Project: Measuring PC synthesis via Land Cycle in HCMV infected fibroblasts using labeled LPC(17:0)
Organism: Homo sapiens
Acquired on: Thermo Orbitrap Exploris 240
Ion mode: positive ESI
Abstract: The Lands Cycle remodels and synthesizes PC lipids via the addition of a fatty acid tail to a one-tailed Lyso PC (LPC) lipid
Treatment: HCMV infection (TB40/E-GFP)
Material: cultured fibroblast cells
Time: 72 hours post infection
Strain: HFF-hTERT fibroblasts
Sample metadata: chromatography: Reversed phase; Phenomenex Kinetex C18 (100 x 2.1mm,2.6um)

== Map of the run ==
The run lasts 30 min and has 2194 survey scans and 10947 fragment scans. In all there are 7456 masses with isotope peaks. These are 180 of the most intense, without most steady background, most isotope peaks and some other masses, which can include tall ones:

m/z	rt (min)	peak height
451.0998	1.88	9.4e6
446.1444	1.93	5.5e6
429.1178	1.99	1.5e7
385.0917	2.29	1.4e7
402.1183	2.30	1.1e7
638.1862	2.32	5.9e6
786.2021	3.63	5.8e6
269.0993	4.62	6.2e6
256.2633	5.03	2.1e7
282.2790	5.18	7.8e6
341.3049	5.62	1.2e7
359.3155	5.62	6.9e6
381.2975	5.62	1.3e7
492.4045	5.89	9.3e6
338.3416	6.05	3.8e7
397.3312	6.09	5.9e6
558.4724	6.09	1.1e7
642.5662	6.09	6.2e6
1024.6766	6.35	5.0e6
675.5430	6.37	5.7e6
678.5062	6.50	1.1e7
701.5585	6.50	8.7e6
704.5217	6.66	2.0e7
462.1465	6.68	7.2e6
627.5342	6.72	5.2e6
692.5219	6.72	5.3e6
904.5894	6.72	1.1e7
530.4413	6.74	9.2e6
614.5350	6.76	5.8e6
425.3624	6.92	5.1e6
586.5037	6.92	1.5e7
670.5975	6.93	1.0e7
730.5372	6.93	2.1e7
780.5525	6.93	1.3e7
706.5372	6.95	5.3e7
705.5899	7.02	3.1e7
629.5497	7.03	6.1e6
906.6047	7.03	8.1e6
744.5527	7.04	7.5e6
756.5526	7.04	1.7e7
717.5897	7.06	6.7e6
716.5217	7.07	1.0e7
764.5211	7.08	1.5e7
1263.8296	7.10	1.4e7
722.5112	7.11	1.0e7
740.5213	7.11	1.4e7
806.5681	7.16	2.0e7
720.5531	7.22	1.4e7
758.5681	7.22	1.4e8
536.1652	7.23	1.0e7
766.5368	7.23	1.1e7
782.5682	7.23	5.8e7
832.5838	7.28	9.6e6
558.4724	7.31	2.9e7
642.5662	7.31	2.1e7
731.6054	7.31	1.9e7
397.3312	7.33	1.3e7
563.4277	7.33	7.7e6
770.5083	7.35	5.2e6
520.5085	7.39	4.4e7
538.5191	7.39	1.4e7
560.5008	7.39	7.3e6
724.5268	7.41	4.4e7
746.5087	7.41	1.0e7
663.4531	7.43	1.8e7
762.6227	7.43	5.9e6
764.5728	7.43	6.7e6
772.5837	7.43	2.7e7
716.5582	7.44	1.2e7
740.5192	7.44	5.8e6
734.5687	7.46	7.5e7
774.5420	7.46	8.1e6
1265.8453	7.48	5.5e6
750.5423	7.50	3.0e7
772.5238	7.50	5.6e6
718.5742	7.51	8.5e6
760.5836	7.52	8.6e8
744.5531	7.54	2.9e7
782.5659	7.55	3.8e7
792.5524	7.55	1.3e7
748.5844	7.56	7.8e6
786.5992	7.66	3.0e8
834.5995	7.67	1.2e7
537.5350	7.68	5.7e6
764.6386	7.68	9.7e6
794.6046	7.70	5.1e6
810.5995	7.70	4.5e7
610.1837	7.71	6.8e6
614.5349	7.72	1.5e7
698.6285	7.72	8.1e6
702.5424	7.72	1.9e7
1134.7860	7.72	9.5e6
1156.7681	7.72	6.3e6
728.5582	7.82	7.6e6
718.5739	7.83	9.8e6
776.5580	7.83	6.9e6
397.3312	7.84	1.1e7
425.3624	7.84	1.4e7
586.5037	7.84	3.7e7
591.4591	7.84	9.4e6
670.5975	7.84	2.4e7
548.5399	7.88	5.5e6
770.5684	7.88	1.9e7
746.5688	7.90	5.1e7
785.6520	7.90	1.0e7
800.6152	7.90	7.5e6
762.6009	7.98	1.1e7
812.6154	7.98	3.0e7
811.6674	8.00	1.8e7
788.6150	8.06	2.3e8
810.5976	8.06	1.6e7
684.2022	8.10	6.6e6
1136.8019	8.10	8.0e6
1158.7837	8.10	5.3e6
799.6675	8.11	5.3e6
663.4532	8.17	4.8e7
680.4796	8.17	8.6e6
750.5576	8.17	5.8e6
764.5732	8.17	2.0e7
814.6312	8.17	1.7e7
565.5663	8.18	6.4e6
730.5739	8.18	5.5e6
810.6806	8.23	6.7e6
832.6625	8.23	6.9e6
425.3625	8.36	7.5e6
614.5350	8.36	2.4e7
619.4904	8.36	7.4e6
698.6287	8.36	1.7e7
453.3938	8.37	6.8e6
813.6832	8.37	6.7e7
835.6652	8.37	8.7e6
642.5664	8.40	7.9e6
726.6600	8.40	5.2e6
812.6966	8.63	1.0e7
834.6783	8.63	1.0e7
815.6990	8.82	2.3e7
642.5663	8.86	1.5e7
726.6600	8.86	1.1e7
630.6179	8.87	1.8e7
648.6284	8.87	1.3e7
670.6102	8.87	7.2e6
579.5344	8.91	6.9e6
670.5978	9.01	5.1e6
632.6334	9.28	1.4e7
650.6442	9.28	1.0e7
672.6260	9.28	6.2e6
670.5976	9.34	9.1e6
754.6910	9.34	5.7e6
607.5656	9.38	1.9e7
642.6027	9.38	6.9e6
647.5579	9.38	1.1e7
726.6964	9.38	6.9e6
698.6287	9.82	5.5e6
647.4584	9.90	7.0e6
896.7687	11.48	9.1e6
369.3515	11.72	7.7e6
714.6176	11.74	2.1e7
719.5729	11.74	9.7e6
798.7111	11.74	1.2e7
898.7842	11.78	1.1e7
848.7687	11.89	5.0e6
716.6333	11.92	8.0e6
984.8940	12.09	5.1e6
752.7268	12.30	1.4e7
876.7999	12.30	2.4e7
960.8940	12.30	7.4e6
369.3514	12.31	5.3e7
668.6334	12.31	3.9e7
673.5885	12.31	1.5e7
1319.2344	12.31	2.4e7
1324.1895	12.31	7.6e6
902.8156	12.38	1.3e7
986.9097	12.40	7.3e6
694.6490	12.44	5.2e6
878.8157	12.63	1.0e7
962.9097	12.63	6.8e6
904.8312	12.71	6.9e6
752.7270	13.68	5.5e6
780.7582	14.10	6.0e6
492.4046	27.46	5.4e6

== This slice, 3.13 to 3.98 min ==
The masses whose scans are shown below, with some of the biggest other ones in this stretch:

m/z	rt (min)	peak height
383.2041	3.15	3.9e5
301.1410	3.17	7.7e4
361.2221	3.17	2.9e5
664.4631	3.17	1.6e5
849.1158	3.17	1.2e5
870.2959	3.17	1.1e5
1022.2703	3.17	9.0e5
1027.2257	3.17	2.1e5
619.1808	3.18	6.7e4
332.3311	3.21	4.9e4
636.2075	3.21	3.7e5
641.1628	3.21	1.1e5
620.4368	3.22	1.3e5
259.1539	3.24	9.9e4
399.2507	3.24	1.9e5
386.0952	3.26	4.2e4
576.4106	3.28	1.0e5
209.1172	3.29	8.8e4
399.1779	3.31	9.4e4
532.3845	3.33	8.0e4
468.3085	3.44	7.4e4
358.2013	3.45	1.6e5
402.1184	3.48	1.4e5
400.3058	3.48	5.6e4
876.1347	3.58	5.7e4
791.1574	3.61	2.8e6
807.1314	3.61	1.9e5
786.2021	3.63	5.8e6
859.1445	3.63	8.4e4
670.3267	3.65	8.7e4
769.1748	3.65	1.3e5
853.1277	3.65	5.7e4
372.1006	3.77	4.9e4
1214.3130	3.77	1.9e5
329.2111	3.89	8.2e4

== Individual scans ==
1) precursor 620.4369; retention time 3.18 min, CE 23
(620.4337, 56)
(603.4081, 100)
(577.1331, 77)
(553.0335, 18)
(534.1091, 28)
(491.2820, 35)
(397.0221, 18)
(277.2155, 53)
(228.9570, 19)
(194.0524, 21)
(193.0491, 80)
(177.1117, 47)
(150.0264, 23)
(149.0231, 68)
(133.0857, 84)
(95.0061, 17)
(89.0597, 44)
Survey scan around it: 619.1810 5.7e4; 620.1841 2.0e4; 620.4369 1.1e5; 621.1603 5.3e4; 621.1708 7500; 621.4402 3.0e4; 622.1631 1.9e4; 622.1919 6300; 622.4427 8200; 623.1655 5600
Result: Likely formula C32H58O10 ([M+NH4]+, ion C32H62NO10+). Likely class: Benzene and substituted derivatives.
Possible structures for C32H58O10 [M+NH4]+ (probability): Igepal CA, CC(C)(C)CC(C)(C)c1ccc(OCCOCCOCCOCCOCCOCCOCCOCCOCCO)cc1 (0.49) | CCCCCCCCc1ccc(OCCOCCOCCOCCOCCOCCOCCOCCOCCO)cc1 (0.13) | none of these (0.38)
Assigned peaks: 89.0597 = C4H9O2+ | 133.0857 = C6H13O3+ | 149.0231 = C8H5O3+ | 177.1117 = C8H17O4+ | 193.0491 = C10H9O4+ | 277.2155 = C18H29O2+ | 603.4081 = C32H59O10+ (loss of NH3) | 620.4337 = C32H62NO10+ precursor

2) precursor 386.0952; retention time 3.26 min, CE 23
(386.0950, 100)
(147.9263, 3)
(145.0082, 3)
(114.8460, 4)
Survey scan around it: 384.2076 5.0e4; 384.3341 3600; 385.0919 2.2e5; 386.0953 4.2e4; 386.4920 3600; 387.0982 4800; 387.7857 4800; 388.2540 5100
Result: Tentative composition C20H17O8+. What was isolated is the M+1 isotope of that ion.

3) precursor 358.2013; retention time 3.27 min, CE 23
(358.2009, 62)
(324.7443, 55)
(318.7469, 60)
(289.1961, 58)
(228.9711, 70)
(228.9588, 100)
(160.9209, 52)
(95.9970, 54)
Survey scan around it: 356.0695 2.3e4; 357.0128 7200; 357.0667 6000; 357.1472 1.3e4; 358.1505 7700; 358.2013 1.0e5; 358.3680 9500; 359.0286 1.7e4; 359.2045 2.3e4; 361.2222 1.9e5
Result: Tentative composition C21H28NO4+. This scan alone may not settle the call. Much of the strong signal is not assigned to this ion.

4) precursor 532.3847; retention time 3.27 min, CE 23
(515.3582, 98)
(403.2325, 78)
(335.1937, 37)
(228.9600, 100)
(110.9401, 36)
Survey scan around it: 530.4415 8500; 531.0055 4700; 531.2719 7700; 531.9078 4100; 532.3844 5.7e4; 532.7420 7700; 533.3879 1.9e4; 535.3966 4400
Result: The ion is C28H54NO8+. Likely class: Benzene and substituted derivatives. This scan alone may not settle the call.
Assigned peaks: 403.2325 = C20H35O8+ (loss of C8H19N) | 515.3582 = C28H51O8+ (loss of NH3)

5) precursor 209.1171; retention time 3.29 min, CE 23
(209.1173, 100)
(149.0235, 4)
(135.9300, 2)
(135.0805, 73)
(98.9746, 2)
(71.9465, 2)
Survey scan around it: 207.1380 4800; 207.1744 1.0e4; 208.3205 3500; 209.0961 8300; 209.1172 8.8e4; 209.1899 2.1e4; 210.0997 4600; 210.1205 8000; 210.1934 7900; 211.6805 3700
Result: The ion is C12H17O3+.
Assigned peaks: 135.0805 = C9H11O+ (loss of C3H6O2) | 209.1173 = C12H17O3+ precursor

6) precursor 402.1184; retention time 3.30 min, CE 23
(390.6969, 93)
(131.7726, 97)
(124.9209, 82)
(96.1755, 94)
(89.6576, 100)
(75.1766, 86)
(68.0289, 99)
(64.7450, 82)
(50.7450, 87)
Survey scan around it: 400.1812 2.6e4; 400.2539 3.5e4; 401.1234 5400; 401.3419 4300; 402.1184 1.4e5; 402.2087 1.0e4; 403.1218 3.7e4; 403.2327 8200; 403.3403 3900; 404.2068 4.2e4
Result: Tentative composition C20H20NO8+. Another ion of the same compound would help confirm this. Much of the strong signal is not assigned to this ion.

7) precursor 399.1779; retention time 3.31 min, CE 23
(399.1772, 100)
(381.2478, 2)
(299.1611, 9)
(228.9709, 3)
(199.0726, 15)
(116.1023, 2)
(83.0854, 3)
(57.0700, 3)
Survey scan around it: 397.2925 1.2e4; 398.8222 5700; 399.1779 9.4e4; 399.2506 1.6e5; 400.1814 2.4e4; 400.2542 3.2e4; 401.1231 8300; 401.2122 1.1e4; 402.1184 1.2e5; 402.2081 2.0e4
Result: Tentative composition C21H28NaO6+. This scan alone may not settle the call. The spectrum may be mixed.
Assigned peaks: 57.0700 = C4H9+ | 83.0854 = C6H11+ | 199.0726 = C11H12NaO2+ | 299.1611 = C17H24NaO3+ (loss of C4H4O3) | 399.1772 = C21H28NaO6+ precursor

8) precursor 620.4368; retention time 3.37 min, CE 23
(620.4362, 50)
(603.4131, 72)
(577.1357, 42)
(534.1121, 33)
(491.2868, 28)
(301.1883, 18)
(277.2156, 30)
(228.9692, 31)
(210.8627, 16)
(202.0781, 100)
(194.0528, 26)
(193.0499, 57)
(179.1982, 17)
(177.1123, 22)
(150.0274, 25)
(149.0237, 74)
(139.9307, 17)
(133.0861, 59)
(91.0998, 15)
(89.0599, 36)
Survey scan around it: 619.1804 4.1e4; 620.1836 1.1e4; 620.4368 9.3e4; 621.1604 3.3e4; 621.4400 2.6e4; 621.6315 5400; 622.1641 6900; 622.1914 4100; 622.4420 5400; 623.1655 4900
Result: Likely formula C32H58O10 ([M+NH4]+, ion C32H62NO10+). Likely class: Benzene and substituted derivatives.
Possible structures for C32H58O10 [M+NH4]+ (probability): Igepal CA, CC(C)(C)CC(C)(C)c1ccc(OCCOCCOCCOCCOCCOCCOCCOCCOCCO)cc1 (0.49) | CCCCCCCCc1ccc(OCCOCCOCCOCCOCCOCCOCCOCCOCCO)cc1 (0.13) | none of these (0.38)
Assigned peaks: 89.0599 = C4H9O2+ | 133.0861 = C6H13O3+ | 149.0237 = C8H5O3+ | 177.1123 = C8H17O4+ | 193.0499 = C10H9O4+ | 202.0781 = C16H10+• | 277.2156 = C18H29O2+ | 620.4362 = C32H62NO10+ precursor

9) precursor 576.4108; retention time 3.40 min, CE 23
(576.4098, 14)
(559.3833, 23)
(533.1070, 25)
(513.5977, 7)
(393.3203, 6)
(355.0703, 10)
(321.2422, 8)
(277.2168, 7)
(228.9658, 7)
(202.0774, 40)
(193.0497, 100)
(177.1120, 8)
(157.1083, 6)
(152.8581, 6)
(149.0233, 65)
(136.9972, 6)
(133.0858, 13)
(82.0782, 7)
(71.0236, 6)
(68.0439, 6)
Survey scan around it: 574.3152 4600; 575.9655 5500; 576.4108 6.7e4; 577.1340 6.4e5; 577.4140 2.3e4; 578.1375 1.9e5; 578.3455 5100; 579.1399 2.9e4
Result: Likely formula C30H54O9 ([M+NH4]+, ion C30H58NO9+). Likely class: Benzene and substituted derivatives.
Possible structures for C30H54O9 [M+NH4]+ (probability): Anapoe-X-114, CC(C)(C)CC(C)(C)c1ccc(OCCOCCOCCOCCOCCOCCOCCOCCO)cc1 (0.48) | CCCCCCCCc1ccc(OCCOCCOCCOCCOCCOCCOCCOCCO)cc1 (0.04) | none of these (0.48)
Assigned peaks: 133.0858 = C6H13O3+ | 149.0233 = C8H5O3+ | 177.1120 = C8H17O4+ | 193.0497 = C10H9O4+ | 202.0774 = C16H10+• | 277.2168 = C18H29O2+ | 393.3203 = C21H45O6+ (loss of C9H13NO3) | 559.3833 = C30H55O9+ (loss of NH3) | 576.4098 = C30H58NO9+ precursor

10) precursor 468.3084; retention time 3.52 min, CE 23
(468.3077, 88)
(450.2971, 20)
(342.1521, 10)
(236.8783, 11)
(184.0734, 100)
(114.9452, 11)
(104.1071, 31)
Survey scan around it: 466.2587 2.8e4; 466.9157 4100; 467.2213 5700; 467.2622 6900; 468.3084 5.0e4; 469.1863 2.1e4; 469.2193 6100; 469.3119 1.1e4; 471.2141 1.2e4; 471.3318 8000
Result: lysophosphatidylcholine; LPC 14:0; C22H46NO7P; [M+H]+.
Assigned peaks: 104.1071 = C5H14NO+ | 184.0734 = C5H15NO4P+ | 450.2971 = C22H45NO6P+ (loss of H2O) | 468.3077 = C22H47NO7P+ precursor

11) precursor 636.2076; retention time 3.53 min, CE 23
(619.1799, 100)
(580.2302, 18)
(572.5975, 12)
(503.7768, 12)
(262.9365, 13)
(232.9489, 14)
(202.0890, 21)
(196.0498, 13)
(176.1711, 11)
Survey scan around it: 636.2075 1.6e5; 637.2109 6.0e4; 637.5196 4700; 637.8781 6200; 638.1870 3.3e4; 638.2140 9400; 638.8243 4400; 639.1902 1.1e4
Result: The ion is best explained as C25H43KNO13S+.
Assigned peaks: 202.0890 = C9H16NO2S+ | 619.1799 = C25H40KO13S+ (loss of NH3)

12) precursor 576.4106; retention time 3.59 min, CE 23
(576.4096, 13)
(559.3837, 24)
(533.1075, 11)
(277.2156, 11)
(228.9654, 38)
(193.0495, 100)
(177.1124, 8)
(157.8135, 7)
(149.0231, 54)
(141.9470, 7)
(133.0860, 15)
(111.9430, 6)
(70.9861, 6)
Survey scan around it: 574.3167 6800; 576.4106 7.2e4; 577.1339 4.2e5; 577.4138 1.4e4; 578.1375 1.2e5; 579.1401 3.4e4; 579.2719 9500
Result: Likely formula C30H54O9 ([M+NH4]+, ion C30H58NO9+). Likely class: Benzene and substituted derivatives.
Possible structures for C30H54O9 [M+NH4]+ (probability): Anapoe-X-114, CC(C)(C)CC(C)(C)c1ccc(OCCOCCOCCOCCOCCOCCOCCOCCO)cc1 (0.48) | CCCCCCCCc1ccc(OCCOCCOCCOCCOCCOCCOCCOCCO)cc1 (0.04) | none of these (0.48)
Assigned peaks: 133.0860 = C6H13O3+ | 149.0231 = C8H5O3+ | 177.1124 = C8H17O4+ | 193.0495 = C10H9O4+ | 277.2156 = C18H29O2+ | 559.3837 = C30H55O9+ (loss of NH3) | 576.4096 = C30H58NO9+ precursor

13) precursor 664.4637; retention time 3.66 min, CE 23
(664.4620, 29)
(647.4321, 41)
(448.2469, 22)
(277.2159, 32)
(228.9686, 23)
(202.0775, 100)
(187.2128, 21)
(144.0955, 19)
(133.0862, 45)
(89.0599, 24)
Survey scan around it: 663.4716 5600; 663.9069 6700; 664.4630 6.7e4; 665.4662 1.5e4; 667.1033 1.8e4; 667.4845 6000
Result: Likely formula C34H62O11 ([M+NH4]+, ion C34H66NO11+). Likely class: Benzene and substituted derivatives.
Possible structures for C34H62O11 [M+NH4]+ (probability): Oxtoxynol-10, CC(C)(C)CC(C)(C)c1ccc(OCCOCCOCCOCCOCCOCCOCCOCCOCCOCCO)cc1 (0.50) | CCCCCC(C)(C)c1ccc(OCCOCCOCCOCCOCCOCCOCCOCCOCCOCCO)cc1 (0.04) | none of these (0.46)
Assigned peaks: 89.0599 = C4H9O2+ | 133.0862 = C6H13O3+ | 202.0775 = C16H10+• | 277.2159 = C18H29O2+ | 664.4620 = C34H66NO11+ precursor

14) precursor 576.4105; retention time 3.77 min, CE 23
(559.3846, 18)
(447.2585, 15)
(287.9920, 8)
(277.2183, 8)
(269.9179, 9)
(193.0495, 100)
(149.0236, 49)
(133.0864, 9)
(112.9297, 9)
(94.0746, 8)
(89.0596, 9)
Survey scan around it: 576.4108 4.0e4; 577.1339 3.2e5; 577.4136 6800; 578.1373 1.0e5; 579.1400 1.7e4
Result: Likely formula C30H54O9 ([M+NH4]+, ion C30H58NO9+). Likely class: Benzene and substituted derivatives.
Possible structures for C30H54O9 [M+NH4]+ (probability): Anapoe-X-114, CC(C)(C)CC(C)(C)c1ccc(OCCOCCOCCOCCOCCOCCOCCOCCO)cc1 (0.48) | CCCCCCCCc1ccc(OCCOCCOCCOCCOCCOCCOCCOCCO)cc1 (0.04) | none of these (0.48)
Assigned peaks: 89.0596 = C4H9O2+ | 133.0864 = C6H13O3+ | 149.0236 = C8H5O3+ | 193.0495 = C10H9O4+ | 447.2585 = C22H39O9+ (loss of C8H19N) | 559.3846 = C30H55O9+ (loss of NH3)

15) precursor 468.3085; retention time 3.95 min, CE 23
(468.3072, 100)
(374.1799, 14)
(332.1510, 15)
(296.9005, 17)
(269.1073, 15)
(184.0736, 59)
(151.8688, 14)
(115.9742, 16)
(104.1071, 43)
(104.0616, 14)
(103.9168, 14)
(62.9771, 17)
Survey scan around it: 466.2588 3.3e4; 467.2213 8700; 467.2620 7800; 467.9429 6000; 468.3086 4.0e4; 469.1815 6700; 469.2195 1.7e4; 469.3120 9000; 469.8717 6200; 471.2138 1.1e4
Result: [M+H]+ of LPC 14:0, C22H46NO7P (rule-based lipid annotation).
Assigned peaks: 104.1071 = C5H14NO+ | 184.0736 = C5H15NO4P+ | 468.3072 = C22H47NO7P+ precursor

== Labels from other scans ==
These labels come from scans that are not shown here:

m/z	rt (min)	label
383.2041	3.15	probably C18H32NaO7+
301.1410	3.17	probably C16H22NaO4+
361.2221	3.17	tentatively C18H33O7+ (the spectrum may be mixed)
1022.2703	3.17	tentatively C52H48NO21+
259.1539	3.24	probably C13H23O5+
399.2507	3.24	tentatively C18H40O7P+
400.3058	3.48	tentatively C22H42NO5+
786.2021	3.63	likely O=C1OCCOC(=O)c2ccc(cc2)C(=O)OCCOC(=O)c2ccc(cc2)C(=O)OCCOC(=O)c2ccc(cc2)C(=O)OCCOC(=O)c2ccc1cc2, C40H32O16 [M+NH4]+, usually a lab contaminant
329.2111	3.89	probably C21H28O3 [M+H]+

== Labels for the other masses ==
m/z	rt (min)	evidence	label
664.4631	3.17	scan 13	probably C34H62O11 [M+NH4]+
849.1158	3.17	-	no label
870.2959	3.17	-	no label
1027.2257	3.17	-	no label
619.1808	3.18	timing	probably an in-source fragment of the molecule that gives 636.2075 (C25H43KNO13S+)
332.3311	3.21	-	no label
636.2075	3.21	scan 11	C25H43KNO13S+
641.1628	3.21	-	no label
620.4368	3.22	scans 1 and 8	probably C32H58O10 [M+NH4]+
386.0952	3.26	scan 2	perhaps an isotope peak of C20H17O8+
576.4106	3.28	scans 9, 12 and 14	probably C30H54O9 [M+NH4]+
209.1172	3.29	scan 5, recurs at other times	C12H17O3+ (perhaps background, or a peak's tail)
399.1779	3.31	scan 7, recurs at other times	tentatively C21H28NaO6+ (the spectrum may be mixed) (perhaps background, or a peak's tail)
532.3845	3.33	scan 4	probably C28H54NO8+
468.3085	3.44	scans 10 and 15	LPC 14:0, C22H46NO7P [M+H]+
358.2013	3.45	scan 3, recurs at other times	tentatively C21H28NO4+ (the spectrum may be mixed) (perhaps background, or a peak's tail)
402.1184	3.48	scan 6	tentatively C20H20NO8+ (the spectrum may be mixed)
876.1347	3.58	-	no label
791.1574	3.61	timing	probably [M+Na]+ of the molecule that gives 786.2021 (C40H32O16), usually a lab contaminant
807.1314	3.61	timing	probably [M+K]+ of the molecule that gives 786.2021 (C40H32O16), usually a lab contaminant
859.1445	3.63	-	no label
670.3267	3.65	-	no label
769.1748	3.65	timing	probably [M+H]+ of the molecule that gives 786.2021 (C40H32O16), usually a lab contaminant
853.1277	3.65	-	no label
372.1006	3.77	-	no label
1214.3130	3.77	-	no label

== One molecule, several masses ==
- At 3.63 min, 4 masses probably come from one molecule, likely O=C1OCCOC(=O)c2ccc(cc2)C(=O)OCCOC(=O)c2ccc(cc2)C(=O)OCCOC(=O)c2ccc(cc2)C(=O)OCCOC(=O)c2ccc1cc2 (C40H32O16), usually a lab contaminant: 786.2021 [M+NH4]+, 769.1748 [M+H]+, 791.1574 [M+Na]+ and 807.1314 [M+K]+.